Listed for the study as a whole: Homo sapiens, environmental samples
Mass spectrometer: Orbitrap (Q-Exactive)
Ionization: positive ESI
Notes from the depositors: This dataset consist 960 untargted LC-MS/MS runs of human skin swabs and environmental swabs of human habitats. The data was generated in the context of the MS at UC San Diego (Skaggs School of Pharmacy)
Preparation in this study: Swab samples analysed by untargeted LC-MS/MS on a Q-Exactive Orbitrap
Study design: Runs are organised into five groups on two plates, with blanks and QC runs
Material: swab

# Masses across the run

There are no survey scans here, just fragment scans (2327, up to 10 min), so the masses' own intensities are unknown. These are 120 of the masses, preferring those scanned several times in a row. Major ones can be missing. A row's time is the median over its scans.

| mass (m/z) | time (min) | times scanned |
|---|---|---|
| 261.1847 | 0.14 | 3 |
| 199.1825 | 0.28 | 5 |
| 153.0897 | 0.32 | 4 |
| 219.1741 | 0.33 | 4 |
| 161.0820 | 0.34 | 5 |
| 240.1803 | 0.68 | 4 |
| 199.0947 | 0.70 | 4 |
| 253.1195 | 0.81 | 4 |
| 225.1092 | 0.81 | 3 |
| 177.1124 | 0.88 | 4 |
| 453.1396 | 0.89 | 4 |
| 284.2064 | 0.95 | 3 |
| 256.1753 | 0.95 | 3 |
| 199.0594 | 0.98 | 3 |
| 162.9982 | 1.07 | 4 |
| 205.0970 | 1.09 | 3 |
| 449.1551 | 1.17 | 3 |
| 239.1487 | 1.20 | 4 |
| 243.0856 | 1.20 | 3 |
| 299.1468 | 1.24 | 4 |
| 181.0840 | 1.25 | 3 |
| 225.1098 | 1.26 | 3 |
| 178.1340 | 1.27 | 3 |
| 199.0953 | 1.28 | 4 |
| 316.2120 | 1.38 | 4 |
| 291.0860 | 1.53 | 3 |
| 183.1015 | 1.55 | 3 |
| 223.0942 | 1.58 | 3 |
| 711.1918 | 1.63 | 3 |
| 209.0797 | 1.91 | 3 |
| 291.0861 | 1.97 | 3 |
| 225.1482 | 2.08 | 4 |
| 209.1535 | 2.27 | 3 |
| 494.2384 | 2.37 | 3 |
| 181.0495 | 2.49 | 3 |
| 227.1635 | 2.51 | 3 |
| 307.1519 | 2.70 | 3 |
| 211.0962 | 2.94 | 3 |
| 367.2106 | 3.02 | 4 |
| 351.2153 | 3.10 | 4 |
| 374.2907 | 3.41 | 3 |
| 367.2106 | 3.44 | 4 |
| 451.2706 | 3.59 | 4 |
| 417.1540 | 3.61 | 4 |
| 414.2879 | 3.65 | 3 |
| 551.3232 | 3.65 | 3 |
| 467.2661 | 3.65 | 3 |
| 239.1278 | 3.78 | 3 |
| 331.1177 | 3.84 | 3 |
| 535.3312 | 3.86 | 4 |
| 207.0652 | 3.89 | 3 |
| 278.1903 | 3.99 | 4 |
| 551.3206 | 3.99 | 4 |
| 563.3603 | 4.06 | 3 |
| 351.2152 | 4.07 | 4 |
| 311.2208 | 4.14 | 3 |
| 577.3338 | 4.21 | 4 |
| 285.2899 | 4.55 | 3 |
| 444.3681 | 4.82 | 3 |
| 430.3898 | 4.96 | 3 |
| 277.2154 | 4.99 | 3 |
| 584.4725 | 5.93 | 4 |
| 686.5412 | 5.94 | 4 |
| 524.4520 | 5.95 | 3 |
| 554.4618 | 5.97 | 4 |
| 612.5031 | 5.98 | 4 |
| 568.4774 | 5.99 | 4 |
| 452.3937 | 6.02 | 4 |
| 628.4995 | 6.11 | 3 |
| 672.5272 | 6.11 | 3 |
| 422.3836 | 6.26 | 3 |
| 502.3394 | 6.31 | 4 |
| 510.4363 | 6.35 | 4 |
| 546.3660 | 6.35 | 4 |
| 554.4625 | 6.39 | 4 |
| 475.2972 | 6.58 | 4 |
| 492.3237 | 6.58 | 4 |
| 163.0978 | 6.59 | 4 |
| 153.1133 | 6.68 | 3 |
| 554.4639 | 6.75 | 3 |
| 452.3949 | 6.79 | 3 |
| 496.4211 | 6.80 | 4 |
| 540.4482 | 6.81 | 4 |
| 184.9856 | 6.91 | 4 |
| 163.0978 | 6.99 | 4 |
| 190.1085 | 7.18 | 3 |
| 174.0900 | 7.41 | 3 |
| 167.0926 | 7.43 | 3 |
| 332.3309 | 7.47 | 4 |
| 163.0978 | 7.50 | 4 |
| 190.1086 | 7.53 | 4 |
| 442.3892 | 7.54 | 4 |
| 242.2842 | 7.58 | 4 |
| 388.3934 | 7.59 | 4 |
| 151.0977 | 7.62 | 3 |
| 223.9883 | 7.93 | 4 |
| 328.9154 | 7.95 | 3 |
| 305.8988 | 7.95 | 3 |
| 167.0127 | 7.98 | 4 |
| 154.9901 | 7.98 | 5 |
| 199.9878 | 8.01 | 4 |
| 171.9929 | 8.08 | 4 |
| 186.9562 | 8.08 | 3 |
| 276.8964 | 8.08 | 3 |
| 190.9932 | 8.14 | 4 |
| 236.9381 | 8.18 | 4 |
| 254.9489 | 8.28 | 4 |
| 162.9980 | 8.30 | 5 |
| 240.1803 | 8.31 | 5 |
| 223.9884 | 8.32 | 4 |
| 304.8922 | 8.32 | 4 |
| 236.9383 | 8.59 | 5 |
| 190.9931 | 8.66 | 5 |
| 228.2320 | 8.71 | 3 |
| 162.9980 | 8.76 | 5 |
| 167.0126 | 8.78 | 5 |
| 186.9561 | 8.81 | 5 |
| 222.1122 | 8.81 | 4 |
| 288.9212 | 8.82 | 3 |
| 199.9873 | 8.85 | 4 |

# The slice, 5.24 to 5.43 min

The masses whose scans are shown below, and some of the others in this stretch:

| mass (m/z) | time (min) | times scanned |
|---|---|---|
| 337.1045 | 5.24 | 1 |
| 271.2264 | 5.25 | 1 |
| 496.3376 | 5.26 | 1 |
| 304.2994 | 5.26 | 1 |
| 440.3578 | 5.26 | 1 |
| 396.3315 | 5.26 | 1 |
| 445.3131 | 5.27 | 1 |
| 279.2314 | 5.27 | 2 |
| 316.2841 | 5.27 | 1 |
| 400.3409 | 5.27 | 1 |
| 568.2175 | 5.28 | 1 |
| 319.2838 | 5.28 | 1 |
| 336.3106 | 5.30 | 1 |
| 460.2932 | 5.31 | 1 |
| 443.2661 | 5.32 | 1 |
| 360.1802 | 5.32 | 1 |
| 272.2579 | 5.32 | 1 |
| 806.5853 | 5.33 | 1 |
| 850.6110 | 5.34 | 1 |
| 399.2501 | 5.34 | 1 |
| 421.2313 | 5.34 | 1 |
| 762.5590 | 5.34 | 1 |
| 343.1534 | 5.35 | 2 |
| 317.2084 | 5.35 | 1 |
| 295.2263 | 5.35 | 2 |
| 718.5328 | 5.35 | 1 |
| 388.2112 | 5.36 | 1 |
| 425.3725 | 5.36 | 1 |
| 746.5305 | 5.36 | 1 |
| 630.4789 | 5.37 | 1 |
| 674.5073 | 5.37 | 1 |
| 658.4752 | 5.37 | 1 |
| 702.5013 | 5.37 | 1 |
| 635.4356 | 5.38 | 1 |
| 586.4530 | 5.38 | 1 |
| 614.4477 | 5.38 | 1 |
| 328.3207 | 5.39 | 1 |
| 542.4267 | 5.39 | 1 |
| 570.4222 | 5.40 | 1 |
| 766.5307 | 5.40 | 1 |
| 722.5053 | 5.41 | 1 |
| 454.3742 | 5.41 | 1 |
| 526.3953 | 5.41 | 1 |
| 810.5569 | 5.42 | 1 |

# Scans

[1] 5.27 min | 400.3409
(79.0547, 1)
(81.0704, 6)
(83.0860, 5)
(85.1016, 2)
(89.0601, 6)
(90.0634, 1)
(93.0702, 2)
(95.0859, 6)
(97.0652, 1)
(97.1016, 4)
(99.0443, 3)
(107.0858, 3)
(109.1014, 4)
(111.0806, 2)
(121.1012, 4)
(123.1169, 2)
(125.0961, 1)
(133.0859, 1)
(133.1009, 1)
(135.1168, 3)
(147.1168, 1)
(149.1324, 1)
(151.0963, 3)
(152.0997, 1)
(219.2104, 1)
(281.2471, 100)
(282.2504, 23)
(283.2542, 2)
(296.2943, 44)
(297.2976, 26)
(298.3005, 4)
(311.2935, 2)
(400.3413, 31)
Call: Ion formula probably C23H46NO4+.
Assigned peaks: m/z 400.3413 C23H46NO4+ precursor; m/z 296.2943 C19H38NO+; m/z 281.2471 C18H33O2+; m/z 121.1012 C9H13+; m/z 95.0859 C7H11+; m/z 83.0860 C6H11+; m/z 81.0704 C6H9+

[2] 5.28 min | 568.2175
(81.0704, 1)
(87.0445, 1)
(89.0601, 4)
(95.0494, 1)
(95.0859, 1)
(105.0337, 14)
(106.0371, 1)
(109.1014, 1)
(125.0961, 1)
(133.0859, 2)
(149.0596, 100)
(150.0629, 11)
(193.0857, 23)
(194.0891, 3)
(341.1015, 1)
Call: Ion C30H34NO10+, likely [M+NH4]+ of C30H30O10; structure open.
Assigned peaks: m/z 193.0857 C11H13O3+; m/z 149.0596 C9H9O2+; m/z 105.0337 C7H5O+; m/z 89.0601 C4H9O2+
Chance of each structure for C30H30O10 [M+NH4]+: 0.18 O=C(OCCOCCOC(=O)c1ccccc1C(=O)OCCOCCOC(=O)c1ccccc1)c1ccccc1 (in silico); 0.82 not listed

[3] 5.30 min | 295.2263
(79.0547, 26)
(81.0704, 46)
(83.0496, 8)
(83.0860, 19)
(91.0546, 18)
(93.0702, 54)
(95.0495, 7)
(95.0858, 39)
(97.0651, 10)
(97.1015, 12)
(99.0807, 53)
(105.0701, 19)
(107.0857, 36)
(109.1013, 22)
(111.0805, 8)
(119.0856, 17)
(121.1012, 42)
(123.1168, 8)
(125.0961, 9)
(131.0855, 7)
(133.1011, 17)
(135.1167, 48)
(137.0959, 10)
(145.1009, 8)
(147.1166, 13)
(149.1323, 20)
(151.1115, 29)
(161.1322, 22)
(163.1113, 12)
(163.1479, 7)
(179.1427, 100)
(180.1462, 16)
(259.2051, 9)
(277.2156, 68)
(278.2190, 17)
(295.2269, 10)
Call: C18H30O3, seen as [M+H]+: FA 18:3;O. Compound class: fatty acid.
Assigned peaks: m/z 295.2269 C18H31O3+ precursor; m/z 277.2156 C18H29O2+ (loss of H2O); m/z 259.2051 C18H27O+ (loss of 2 H2O); m/z 179.1427 C12H19O+; m/z 163.1479 C12H19+; m/z 163.1113 C11H15O+; m/z 161.1322 C12H17+; m/z 151.1115 C10H15O+; m/z 149.1323 C11H17+; m/z 147.1166 C11H15+; m/z 145.1009 C11H13+; m/z 137.0959 C9H13O+; m/z 135.1167 C10H15+; m/z 133.1011 C10H13+; m/z 131.0855 C10H11+; m/z 123.1168 C9H15+; m/z 121.1012 C9H13+; m/z 119.0856 C9H11+; m/z 111.0805 C7H11O+; m/z 109.1013 C8H13+; m/z 107.0857 C8H11+; m/z 105.0701 C8H9+; m/z 99.0807 C6H11O+; m/z 97.1015 C7H13+; m/z 97.0651 C6H9O+; m/z 95.0858 C7H11+; m/z 93.0702 C7H9+; m/z 91.0546 C7H7+; m/z 83.0860 C6H11+; m/z 81.0704 C6H9+; m/z 79.0547 C6H7+

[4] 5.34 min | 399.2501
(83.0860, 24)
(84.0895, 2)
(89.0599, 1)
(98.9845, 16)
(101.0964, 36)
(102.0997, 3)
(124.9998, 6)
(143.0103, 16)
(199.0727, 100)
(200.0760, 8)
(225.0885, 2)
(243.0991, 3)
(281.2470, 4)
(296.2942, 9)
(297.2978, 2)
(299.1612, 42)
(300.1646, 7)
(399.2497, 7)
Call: C18H39O7P, [M+H]+: Tri(butoxyethyl)phosphate or an isomer (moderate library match). CCCCOCCOP(=O)(OCCOCCCC)OCCOCCCC. Compound class: Organic acids and derivatives > Organic phosphoric acids and derivatives.
Assigned peaks: m/z 399.2497 C18H40O7P+ precursor; m/z 299.1612 C12H28O6P+; m/z 243.0991 C8H20O6P+; m/z 225.0885 C8H18O5P+; m/z 199.0727 C6H16O5P+; m/z 143.0103 C2H8O5P+; m/z 124.9998 C2H6O4P+; m/z 101.0964 C6H13O+; m/z 98.9845 H4O4P+; m/z 83.0860 C6H11+

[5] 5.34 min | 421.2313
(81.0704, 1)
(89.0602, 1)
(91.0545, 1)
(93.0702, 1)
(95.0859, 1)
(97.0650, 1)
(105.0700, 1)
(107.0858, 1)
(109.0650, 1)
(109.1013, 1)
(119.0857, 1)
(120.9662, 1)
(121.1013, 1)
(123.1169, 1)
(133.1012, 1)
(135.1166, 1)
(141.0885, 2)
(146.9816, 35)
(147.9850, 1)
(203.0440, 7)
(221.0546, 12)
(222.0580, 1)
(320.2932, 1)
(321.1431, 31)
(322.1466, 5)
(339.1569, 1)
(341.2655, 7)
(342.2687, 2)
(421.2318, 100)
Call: Comes out with scan 4, and together they fit one molecule, C18H39O7P, as [M+H]+ there and [M+Na]+ here. That would make the ion C18H39NaO7P+.
Assigned peaks: m/z 421.2318 C18H39NaO7P+ precursor; m/z 341.2655 C18H38NaO4+ (loss of HPO3); m/z 321.1431 C12H27NaO6P+; m/z 221.0546 C6H15NaO5P+; m/z 203.0440 C6H13NaO4P+; m/z 146.9816 C2H5NaO4P+; m/z 141.0885 C6H14NaO2+; m/z 109.1013 C8H13+; m/z 95.0859 C7H11+

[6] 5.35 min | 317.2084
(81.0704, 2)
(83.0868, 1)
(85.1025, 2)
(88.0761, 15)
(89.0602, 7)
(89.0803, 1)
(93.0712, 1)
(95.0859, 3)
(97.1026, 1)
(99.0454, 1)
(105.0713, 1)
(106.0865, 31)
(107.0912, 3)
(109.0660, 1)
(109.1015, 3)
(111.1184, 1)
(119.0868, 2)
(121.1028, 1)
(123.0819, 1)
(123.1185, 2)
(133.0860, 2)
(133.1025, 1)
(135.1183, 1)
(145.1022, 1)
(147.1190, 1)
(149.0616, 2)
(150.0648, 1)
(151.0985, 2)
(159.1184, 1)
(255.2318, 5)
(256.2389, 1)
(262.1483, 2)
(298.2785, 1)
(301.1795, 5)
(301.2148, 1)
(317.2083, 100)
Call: Comes out with scan 3, and the two masses fit one molecule, C18H30O3, as [M+H]+ there and [M+Na]+ here. That would make the ion C18H30NaO3+.

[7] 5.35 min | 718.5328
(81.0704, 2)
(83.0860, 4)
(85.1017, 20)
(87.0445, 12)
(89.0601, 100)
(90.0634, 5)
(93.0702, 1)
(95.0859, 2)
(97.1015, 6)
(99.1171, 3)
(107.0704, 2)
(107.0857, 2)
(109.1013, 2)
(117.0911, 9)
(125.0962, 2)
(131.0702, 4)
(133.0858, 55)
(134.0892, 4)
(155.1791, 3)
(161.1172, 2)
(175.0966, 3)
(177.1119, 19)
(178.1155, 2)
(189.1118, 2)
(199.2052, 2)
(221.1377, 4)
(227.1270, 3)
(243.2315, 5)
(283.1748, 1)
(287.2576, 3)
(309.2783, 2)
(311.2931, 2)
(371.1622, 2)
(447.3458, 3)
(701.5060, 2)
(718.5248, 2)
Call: [M+NH4]+ of C35H72O13; a weak lead is CCCCCCCCCCCOCCOCCOCCOCCOCCOCCOCCOCCOCCOCCOCCOCCO or something close to it. Class: Organooxygen compounds. This scan alone may not settle the call.
Assigned peaks: m/z 718.5248 C35H76NO13+ precursor; m/z 243.2315 C15H31O2+; m/z 177.1119 C8H17O4+; m/z 133.0858 C6H13O3+; m/z 117.0911 C6H13O2+; m/z 97.1015 C7H13+; m/z 89.0601 C4H9O2+; m/z 87.0445 C4H7O2+; m/z 85.1017 C6H13+

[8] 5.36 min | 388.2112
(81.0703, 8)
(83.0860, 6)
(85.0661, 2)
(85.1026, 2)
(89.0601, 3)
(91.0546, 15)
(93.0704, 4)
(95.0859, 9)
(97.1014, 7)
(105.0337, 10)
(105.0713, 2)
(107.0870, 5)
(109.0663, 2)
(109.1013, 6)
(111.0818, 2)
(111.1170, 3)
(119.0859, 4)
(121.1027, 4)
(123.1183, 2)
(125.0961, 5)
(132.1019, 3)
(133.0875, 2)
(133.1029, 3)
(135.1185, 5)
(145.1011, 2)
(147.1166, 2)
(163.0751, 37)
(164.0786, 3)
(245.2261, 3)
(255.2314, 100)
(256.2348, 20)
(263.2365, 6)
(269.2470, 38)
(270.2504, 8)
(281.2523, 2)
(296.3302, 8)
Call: Ion C22H30NO5+, likely [M+NH4]+ of C22H26O5; structure open. Some main peaks are unassigned, so the spectrum may be mixed.

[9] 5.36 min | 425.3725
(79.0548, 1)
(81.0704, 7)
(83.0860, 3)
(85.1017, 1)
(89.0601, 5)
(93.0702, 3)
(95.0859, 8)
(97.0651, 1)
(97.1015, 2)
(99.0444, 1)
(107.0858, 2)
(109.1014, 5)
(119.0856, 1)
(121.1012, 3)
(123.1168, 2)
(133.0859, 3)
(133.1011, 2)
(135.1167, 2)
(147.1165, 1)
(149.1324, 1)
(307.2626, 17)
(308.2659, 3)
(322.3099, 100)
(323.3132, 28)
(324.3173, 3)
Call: [M+H]+ of C25H48N2O3; a weak lead is CCCCCCCCC=CCCCCCCCC(=O)NCCC[N+](C)(C)CC(=O)[O-] or something close to it. Class: Carboxylic acids and derivatives.
Assigned peaks: m/z 322.3099 C21H40NO+; m/z 307.2626 C20H35O2+; m/z 109.1014 C8H13+; m/z 95.0859 C7H11+; m/z 81.0704 C6H9+

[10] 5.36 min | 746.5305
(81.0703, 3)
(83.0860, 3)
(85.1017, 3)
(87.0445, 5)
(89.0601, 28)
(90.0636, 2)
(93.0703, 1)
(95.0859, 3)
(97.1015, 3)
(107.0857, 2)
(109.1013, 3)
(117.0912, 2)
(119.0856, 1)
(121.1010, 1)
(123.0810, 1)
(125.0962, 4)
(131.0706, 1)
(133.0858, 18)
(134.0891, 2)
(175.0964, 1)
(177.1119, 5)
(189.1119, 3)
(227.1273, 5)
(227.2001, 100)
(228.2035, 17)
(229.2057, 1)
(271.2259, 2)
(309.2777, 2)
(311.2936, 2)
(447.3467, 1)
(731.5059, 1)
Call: By mass alone: 89.0601 C4H9O2+, 87.0445 C4H7O2+. Commonly read as 89.0601 (polyethylene glycol unit), though other structures fit. Ranked ion formulas (unconfirmed): C40H77NO9P+, score 0.31.

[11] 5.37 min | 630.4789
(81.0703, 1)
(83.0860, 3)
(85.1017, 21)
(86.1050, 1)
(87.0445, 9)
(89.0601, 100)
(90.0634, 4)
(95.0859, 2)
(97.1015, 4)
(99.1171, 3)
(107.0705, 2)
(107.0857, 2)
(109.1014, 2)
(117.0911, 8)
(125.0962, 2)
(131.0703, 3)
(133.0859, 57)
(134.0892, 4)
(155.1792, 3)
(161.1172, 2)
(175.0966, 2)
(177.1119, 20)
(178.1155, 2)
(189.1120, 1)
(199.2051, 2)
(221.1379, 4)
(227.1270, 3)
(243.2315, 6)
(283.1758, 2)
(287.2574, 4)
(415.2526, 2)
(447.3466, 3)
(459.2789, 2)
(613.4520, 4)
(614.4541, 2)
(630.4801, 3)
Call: [M+NH4]+ of C31H64O11; a weak lead is CCCCCCCCCCCOCCOCCOCCOCCOCCOCCOCCOCCOCCOCCO or something close to it. Class: Organooxygen compounds.
Assigned peaks: m/z 630.4801 C31H68NO11+ precursor; m/z 613.4520 C31H65O11+ (loss of NH3); m/z 287.2574 C17H35O3+; m/z 243.2315 C15H31O2+; m/z 177.1119 C8H17O4+; m/z 133.0859 C6H13O3+; m/z 117.0911 C6H13O2+; m/z 97.1015 C7H13+; m/z 89.0601 C4H9O2+; m/z 87.0445 C4H7O2+; m/z 85.1017 C6H13+

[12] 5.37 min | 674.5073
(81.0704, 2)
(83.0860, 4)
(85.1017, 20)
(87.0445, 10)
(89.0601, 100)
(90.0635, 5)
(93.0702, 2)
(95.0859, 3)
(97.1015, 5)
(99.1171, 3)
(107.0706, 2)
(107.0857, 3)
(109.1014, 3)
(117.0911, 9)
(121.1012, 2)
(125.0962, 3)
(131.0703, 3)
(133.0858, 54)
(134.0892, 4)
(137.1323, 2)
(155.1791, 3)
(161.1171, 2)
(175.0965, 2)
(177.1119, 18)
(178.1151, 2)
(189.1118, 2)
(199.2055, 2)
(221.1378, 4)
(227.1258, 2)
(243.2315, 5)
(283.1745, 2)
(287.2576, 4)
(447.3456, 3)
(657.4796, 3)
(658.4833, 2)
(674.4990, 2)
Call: [M+NH4]+ of C33H68O12; a weak lead is CCCCCCCCCCCOCCOCCOCCOCCOCCOCCOCCOCCOCCOCCOCCO or something close to it. Class: Organooxygen compounds.
Assigned peaks: m/z 674.4990 C33H72NO12+ precursor; m/z 243.2315 C15H31O2+; m/z 177.1119 C8H17O4+; m/z 133.0858 C6H13O3+; m/z 117.0911 C6H13O2+; m/z 97.1015 C7H13+; m/z 89.0601 C4H9O2+; m/z 87.0445 C4H7O2+; m/z 85.1017 C6H13+

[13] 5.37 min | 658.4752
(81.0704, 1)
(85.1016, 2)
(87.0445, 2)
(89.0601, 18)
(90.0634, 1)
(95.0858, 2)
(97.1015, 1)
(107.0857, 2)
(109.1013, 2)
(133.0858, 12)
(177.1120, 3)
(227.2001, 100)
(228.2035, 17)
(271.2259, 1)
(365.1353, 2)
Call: [M+NH4]+ of C32H64O12; a weak lead is CCCCCCCCCCCC(=O)OCCOCCOCCOCCOCCOCCOCCOCCOCCOCCO or something close to it. Class: Fatty Acyls.
Assigned peaks: m/z 227.2001 C14H27O2+; m/z 133.0858 C6H13O3+; m/z 89.0601 C4H9O2+

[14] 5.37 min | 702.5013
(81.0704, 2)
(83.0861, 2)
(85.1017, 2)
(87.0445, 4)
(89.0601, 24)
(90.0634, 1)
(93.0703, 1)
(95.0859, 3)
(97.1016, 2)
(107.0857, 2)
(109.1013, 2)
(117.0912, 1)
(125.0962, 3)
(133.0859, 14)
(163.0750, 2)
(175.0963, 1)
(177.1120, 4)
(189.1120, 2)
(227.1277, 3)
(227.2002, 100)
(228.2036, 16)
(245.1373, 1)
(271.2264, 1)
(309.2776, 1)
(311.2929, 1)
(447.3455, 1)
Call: [M+NH4]+ of C34H68O13; probably CCCCCCCCCCCC(=O)OCCOCCOCCOCCOCCOCCOCCOCCOCCOCCOCCO or a near isomer. Class: Fatty Acyls.
Assigned peaks: m/z 227.2002 C14H27O2+; m/z 177.1120 C8H17O4+; m/z 133.0859 C6H13O3+; m/z 89.0601 C4H9O2+

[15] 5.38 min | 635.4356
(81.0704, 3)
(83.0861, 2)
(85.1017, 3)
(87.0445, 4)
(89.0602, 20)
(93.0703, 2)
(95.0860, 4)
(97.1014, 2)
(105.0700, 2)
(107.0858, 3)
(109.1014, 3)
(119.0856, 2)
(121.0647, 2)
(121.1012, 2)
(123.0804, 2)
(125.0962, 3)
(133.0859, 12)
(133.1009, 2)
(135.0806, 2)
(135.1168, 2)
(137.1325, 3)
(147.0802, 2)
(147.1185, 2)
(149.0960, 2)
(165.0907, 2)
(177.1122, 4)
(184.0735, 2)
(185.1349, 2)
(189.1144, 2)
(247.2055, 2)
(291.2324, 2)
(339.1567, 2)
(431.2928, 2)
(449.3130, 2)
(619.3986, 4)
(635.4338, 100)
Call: Appears at about the same time as scan 11, and together they fit one molecule, C31H64O11, as [M+NH4]+ there and [M+Na]+ here. [M+Na]+ of C31H64O11; a weak lead is CCCCCCCCCCCOCCOCCOCCOCCOCCOCCOCCOCCOCCOCCO or something close to it. Class: Organooxygen compounds. Another ion of the same compound would help confirm this.
Assigned peaks: m/z 635.4338 C31H64NaO11+ precursor; m/z 449.3130 C23H45O8+; m/z 291.2324 C19H31O2+; m/z 247.2055 C17H27O+; m/z 177.1122 C8H17O4+; m/z 165.0907 C10H13O2+; m/z 149.0960 C10H13O+; m/z 147.0802 C10H11O+; m/z 137.1325 C10H17+; m/z 135.1168 C10H15+; m/z 135.0806 C9H11O+; m/z 133.1009 C10H13+; m/z 133.0859 C6H13O3+; m/z 125.0962 C8H13O+; m/z 123.0804 C8H11O+; m/z 121.1012 C9H13+; m/z 121.0647 C8H9O+; m/z 119.0856 C9H11+; m/z 109.1014 C8H13+; m/z 107.0858 C8H11+; m/z 105.0700 C8H9+; m/z 97.1014 C7H13+; m/z 95.0860 C7H11+; m/z 93.0703 C7H9+; m/z 89.0602 C4H9O2+; m/z 87.0445 C4H7O2+; m/z 85.1017 C6H13+; m/z 83.0861 C6H11+; m/z 81.0704 C6H9+

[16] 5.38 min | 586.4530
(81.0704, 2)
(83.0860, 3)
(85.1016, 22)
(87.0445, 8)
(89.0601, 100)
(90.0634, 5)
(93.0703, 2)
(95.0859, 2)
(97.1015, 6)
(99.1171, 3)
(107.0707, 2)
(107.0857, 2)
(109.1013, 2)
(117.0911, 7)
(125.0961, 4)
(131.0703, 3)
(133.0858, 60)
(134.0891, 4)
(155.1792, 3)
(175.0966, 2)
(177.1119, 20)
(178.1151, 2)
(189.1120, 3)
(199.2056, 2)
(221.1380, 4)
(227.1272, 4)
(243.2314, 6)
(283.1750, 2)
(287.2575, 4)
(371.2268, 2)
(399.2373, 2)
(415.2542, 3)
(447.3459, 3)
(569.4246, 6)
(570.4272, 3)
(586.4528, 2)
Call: [M+NH4]+ of C29H60O10; a weak lead is CCCCCCCCCCCOCCOCCOCCOCCOCCOCCOCCOCCOCCO or something close to it. Class: Organooxygen compounds.
Assigned peaks: m/z 586.4528 C29H64NO10+ precursor; m/z 569.4246 C29H61O10+ (loss of NH3); m/z 287.2575 C17H35O3+; m/z 243.2314 C15H31O2+; m/z 227.1272 C12H19O4+; m/z 177.1119 C8H17O4+; m/z 133.0858 C6H13O3+; m/z 117.0911 C6H13O2+; m/z 97.1015 C7H13+; m/z 89.0601 C4H9O2+; m/z 87.0445 C4H7O2+; m/z 85.1016 C6H13+

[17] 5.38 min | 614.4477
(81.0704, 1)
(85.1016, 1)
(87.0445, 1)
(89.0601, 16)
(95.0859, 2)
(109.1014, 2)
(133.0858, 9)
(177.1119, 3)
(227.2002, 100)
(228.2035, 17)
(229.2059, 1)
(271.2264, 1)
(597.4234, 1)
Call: [M+NH4]+ of C30H60O11; a weak lead is CCCCCCCCCCCC(=O)OCCOCCOCCOCCOCCOCCOCCOCCOCCO or something close to it. Class: Fatty Acyls.
Assigned peaks: m/z 227.2002 C14H27O2+; m/z 133.0858 C6H13O3+; m/z 89.0601 C4H9O2+

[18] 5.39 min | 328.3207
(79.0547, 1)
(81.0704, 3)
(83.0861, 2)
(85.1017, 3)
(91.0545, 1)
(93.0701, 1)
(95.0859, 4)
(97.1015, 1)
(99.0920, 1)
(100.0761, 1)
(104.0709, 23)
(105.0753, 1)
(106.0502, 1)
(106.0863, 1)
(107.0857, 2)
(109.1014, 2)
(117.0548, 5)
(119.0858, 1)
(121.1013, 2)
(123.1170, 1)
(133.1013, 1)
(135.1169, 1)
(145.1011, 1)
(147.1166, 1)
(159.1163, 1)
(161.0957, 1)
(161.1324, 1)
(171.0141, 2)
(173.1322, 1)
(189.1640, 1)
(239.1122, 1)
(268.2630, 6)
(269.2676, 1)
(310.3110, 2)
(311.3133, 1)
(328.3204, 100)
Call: Ion C20H42NO2+, likely [M+H]+ of C20H41NO2; structure open.
Assigned peaks: m/z 328.3204 C20H42NO2+ precursor; m/z 310.3110 C20H40NO+ (loss of H2O); m/z 268.2630 C17H34NO+ (loss of C3H8O); m/z 147.1166 C11H15+; m/z 135.1169 C10H15+; m/z 133.1013 C10H13+; m/z 121.1013 C9H13+; m/z 119.0858 C9H11+; m/z 109.1014 C8H13+; m/z 107.0857 C8H11+; m/z 106.0863 C4H12NO2+; m/z 104.0709 C4H10NO2+; m/z 100.0761 C5H10NO+; m/z 97.1015 C7H13+; m/z 95.0859 C7H11+; m/z 93.0701 C7H9+; m/z 85.1017 C6H13+; m/z 83.0861 C6H11+; m/z 81.0704 C6H9+

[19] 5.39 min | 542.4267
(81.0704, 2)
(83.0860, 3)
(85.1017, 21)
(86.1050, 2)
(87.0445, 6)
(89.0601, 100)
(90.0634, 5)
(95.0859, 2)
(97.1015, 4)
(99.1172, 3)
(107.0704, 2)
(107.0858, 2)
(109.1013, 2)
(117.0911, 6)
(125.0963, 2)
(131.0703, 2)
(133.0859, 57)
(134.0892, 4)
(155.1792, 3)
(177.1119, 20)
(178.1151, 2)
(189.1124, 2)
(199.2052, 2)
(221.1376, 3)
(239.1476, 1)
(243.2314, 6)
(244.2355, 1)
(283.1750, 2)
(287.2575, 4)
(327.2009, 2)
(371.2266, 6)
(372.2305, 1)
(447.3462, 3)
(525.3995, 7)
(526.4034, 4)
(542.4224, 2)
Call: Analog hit: Polidocanol | CCCCCCCCCCCCOCCOCCOCCOCCOCCOCCOCCOCCOCCO | [M+NH4]+ | delta -58.0419 | -C3H6O. Likely C27H56O9, observed as [M+NH4]+. The link is tentative.
Assigned peaks: m/z 542.4224 C27H60NO9+ precursor; m/z 525.3995 C27H57O9+ (loss of NH3); m/z 371.2266 C16H35O9+; m/z 327.2009 C14H31O8+; m/z 283.1750 C12H27O7+; m/z 243.2314 C15H31O2+; m/z 221.1376 C10H21O5+; m/z 199.2052 C13H27O+; m/z 177.1119 C8H17O4+; m/z 155.1792 C11H23+; m/z 133.0859 C6H13O3+; m/z 131.0703 C6H11O3+; m/z 117.0911 C6H13O2+; m/z 107.0704 C4H11O3+; m/z 99.1172 C7H15+; m/z 97.1015 C7H13+; m/z 89.0601 C4H9O2+; m/z 87.0445 C4H7O2+; m/z 85.1017 C6H13+; m/z 83.0860 C6H11+

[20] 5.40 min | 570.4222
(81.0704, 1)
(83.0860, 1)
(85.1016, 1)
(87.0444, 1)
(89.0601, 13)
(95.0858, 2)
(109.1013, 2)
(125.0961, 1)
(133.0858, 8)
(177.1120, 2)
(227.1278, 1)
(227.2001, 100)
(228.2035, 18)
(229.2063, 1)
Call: [M+NH4]+ of C28H56O10; probably CCCCCCCCCCCC(=O)OCCOCCOCCOCCOCCOCCOCCOCCO or a near isomer. Class: Fatty Acyls.
Assigned peaks: m/z 227.2001 C14H27O2+; m/z 133.0858 C6H13O3+; m/z 89.0601 C4H9O2+

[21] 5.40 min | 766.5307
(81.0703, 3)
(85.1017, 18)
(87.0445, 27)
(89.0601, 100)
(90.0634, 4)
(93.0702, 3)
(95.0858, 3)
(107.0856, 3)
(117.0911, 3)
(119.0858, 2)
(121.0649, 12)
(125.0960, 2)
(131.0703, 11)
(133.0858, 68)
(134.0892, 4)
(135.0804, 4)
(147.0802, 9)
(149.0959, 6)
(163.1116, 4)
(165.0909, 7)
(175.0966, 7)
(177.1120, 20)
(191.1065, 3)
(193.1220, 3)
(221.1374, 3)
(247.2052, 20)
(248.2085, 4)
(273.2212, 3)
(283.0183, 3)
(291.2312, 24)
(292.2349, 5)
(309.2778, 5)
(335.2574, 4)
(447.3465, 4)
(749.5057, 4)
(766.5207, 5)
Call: [M+NH4]+ of C39H72O13; a weak lead is CCCCCCCCCc1ccc(OCCOCCOCCOCCOCCOCCOCCOCCOCCOCCOCCOCCO)cc1 or something close to it.
Assigned peaks: m/z 309.2778 C20H37O2+; m/z 291.2312 C19H31O2+; m/z 247.2052 C17H27O+; m/z 177.1120 C8H17O4+; m/z 175.0966 C8H15O4+; m/z 165.0909 C10H13O2+; m/z 149.0959 C10H13O+; m/z 147.0802 C10H11O+; m/z 133.0858 C6H13O3+; m/z 131.0703 C6H11O3+; m/z 121.0649 C8H9O+; m/z 89.0601 C4H9O2+; m/z 87.0445 C4H7O2+; m/z 85.1017 C6H13+
Chance of each structure for C39H72O13 [M+NH4]+: 0.33 CCCCCCCCCc1ccc(OCCOCCOCCOCCOCCOCCOCCOCCOCCOCCOCCOCCO)cc1; 0.04 CCCCCCC(C)(C)c1ccc(OCCOCCOCCOCCOCCOCCOCCOCCOCCOCCOCCOCCO)cc1; 0.63 not listed

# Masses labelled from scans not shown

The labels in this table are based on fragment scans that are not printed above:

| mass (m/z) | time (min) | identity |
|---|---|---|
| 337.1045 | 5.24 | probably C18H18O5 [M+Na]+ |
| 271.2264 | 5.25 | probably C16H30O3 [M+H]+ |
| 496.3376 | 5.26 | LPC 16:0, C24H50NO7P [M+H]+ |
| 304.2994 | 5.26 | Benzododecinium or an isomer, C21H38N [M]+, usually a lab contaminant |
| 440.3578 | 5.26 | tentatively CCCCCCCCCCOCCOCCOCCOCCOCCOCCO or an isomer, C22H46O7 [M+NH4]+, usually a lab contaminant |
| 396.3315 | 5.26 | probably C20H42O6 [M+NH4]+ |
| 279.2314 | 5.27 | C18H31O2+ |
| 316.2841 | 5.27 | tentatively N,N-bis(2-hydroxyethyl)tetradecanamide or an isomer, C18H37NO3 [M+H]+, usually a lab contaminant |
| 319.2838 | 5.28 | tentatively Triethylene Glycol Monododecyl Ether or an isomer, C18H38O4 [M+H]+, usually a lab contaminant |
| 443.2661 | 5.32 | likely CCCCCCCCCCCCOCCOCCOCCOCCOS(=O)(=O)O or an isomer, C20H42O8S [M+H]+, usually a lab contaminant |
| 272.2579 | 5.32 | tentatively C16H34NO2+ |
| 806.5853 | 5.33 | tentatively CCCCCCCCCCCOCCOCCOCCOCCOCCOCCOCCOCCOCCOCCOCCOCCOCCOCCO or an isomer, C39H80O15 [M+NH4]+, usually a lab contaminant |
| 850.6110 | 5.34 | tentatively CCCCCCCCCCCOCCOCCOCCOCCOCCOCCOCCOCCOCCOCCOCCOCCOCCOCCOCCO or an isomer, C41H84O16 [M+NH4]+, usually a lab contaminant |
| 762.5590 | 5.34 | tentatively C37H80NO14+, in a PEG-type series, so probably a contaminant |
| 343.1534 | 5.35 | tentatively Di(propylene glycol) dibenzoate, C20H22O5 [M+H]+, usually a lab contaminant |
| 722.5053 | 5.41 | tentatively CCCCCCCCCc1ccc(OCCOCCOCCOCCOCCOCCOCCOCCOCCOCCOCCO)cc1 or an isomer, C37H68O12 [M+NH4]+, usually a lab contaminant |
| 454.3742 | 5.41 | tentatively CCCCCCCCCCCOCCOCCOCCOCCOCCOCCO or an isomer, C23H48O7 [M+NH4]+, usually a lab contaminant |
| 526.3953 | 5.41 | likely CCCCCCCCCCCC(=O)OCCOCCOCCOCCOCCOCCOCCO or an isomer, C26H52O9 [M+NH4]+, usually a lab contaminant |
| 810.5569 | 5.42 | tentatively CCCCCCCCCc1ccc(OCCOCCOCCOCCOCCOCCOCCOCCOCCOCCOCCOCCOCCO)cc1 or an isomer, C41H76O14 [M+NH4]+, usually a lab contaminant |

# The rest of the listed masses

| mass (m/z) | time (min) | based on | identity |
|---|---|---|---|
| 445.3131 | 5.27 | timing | probably [M+Na]+ of the molecule that gives 440.3578 (tentatively CCCCCCCCCCOCCOCCOCCOCCOCCOCCO or an isomer), usually a lab contaminant |
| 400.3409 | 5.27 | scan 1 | tentatively C23H46NO4+ |
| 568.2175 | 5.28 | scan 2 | probably C30H30O10 [M+NH4]+ |
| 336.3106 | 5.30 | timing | probably [M+NH4]+ of the molecule that gives 319.2838 (tentatively Triethylene Glycol Monododecyl Ether or an isomer), usually a lab contaminant |
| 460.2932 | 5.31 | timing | probably [M+NH4]+ of the molecule that gives 443.2661 (likely CCCCCCCCCCCCOCCOCCOCCOCCOS(=O)(=O)O or an isomer), usually a lab contaminant |
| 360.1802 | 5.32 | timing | probably [M+NH4]+ of the molecule that gives 343.1534 (tentatively Di(propylene glycol) dibenzoate), usually a lab contaminant |
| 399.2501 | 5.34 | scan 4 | tentatively Tri(butoxyethyl)phosphate or an isomer, C18H39O7P [M+H]+, usually a lab contaminant |
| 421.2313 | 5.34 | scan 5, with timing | probably [M+Na]+ of the molecule that gives 399.2501 (tentatively Tri(butoxyethyl)phosphate or an isomer), usually a lab contaminant |
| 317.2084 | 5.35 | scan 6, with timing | probably [M+Na]+ of the molecule that gives 295.2263 (putatively FA 18:3;O) |
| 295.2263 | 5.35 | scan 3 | putatively FA 18:3;O, C18H30O3 [M+H]+ |
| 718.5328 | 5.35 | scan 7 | tentatively CCCCCCCCCCCOCCOCCOCCOCCOCCOCCOCCOCCOCCOCCOCCOCCO or an isomer, C35H72O13 [M+NH4]+, usually a lab contaminant |
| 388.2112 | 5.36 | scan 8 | probably C22H26O5 [M+NH4]+ (the spectrum may be mixed) |
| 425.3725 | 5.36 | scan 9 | tentatively CCCCCCCCC=CCCCCCCCC(=O)NCCC[N+](C)(C)CC(=O)[O-] or an isomer, C25H48N2O3 [M+H]+, usually a lab contaminant |
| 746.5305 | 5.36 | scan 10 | unlabelled |
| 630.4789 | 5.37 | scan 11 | tentatively CCCCCCCCCCCOCCOCCOCCOCCOCCOCCOCCOCCOCCOCCO or an isomer, C31H64O11 [M+NH4]+, usually a lab contaminant |
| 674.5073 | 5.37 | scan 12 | tentatively CCCCCCCCCCCOCCOCCOCCOCCOCCOCCOCCOCCOCCOCCOCCO or an isomer, C33H68O12 [M+NH4]+, usually a lab contaminant |
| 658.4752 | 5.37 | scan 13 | tentatively CCCCCCCCCCCC(=O)OCCOCCOCCOCCOCCOCCOCCOCCOCCOCCO or an isomer, C32H64O12 [M+NH4]+, usually a lab contaminant |
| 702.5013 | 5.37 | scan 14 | likely CCCCCCCCCCCC(=O)OCCOCCOCCOCCOCCOCCOCCOCCOCCOCCOCCO or an isomer, C34H68O13 [M+NH4]+, usually a lab contaminant |
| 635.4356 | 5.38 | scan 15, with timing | probably [M+Na]+ of the molecule that gives 630.4789 (tentatively CCCCCCCCCCCOCCOCCOCCOCCOCCOCCOCCOCCOCCOCCO or an isomer), usually a lab contaminant |
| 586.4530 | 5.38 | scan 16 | tentatively CCCCCCCCCCCOCCOCCOCCOCCOCCOCCOCCOCCOCCO or an isomer, C29H60O10 [M+NH4]+, usually a lab contaminant |
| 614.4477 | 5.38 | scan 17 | tentatively CCCCCCCCCCCC(=O)OCCOCCOCCOCCOCCOCCOCCOCCOCCO or an isomer, C30H60O11 [M+NH4]+, usually a lab contaminant |
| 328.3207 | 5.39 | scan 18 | probably C20H41NO2 [M+H]+ |
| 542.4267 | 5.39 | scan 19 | probably C27H56O9 [M+NH4]+, in a PEG-type series, so probably a contaminant |
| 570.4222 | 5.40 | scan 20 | likely CCCCCCCCCCCC(=O)OCCOCCOCCOCCOCCOCCOCCOCCO or an isomer, C28H56O10 [M+NH4]+, usually a lab contaminant |
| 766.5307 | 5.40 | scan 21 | tentatively CCCCCCCCCc1ccc(OCCOCCOCCOCCOCCOCCOCCOCCOCCOCCOCCOCCO)cc1 or an isomer, C39H72O13 [M+NH4]+, usually a lab contaminant |

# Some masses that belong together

- At 5.26 min, 2 masses probably come from one molecule, tentatively CCCCCCCCCCOCCOCCOCCOCCOCCOCCO or an isomer (C22H46O7), usually a lab contaminant: 440.3578 [M+NH4]+ and 445.3131 [M+Na]+.
- At 5.28 min, 2 masses probably come from one molecule, tentatively Triethylene Glycol Monododecyl Ether or an isomer (C18H38O4), usually a lab contaminant: 319.2838 [M+H]+ and 336.3106 [M+NH4]+.
- At 5.32 min, 2 masses probably come from one molecule, likely CCCCCCCCCCCCOCCOCCOCCOCCOS(=O)(=O)O or an isomer (C20H42O8S), usually a lab contaminant: 443.2661 [M+H]+ and 460.2932 [M+NH4]+.
- At 5.34 min, 2 masses probably come from one molecule, tentatively Tri(butoxyethyl)phosphate or an isomer (C18H39O7P), usually a lab contaminant: 399.2501 [M+H]+ and 421.2313 [M+Na]+.
- At 5.35 min, 2 masses probably come from one molecule, tentatively Di(propylene glycol) dibenzoate (C20H22O5), usually a lab contaminant: 343.1534 [M+H]+ and 360.1802 [M+NH4]+.
- At 5.35 min, 2 masses probably come from one molecule, putatively FA 18:3;O (C18H30O3): 295.2263 [M+H]+ and 317.2084 [M+Na]+.
- At 5.37 min, 2 masses probably come from one molecule, tentatively CCCCCCCCCCCOCCOCCOCCOCCOCCOCCOCCOCCOCCOCCO or an isomer (C31H64O11), usually a lab contaminant: 630.4789 [M+NH4]+ and 635.4356 [M+Na]+.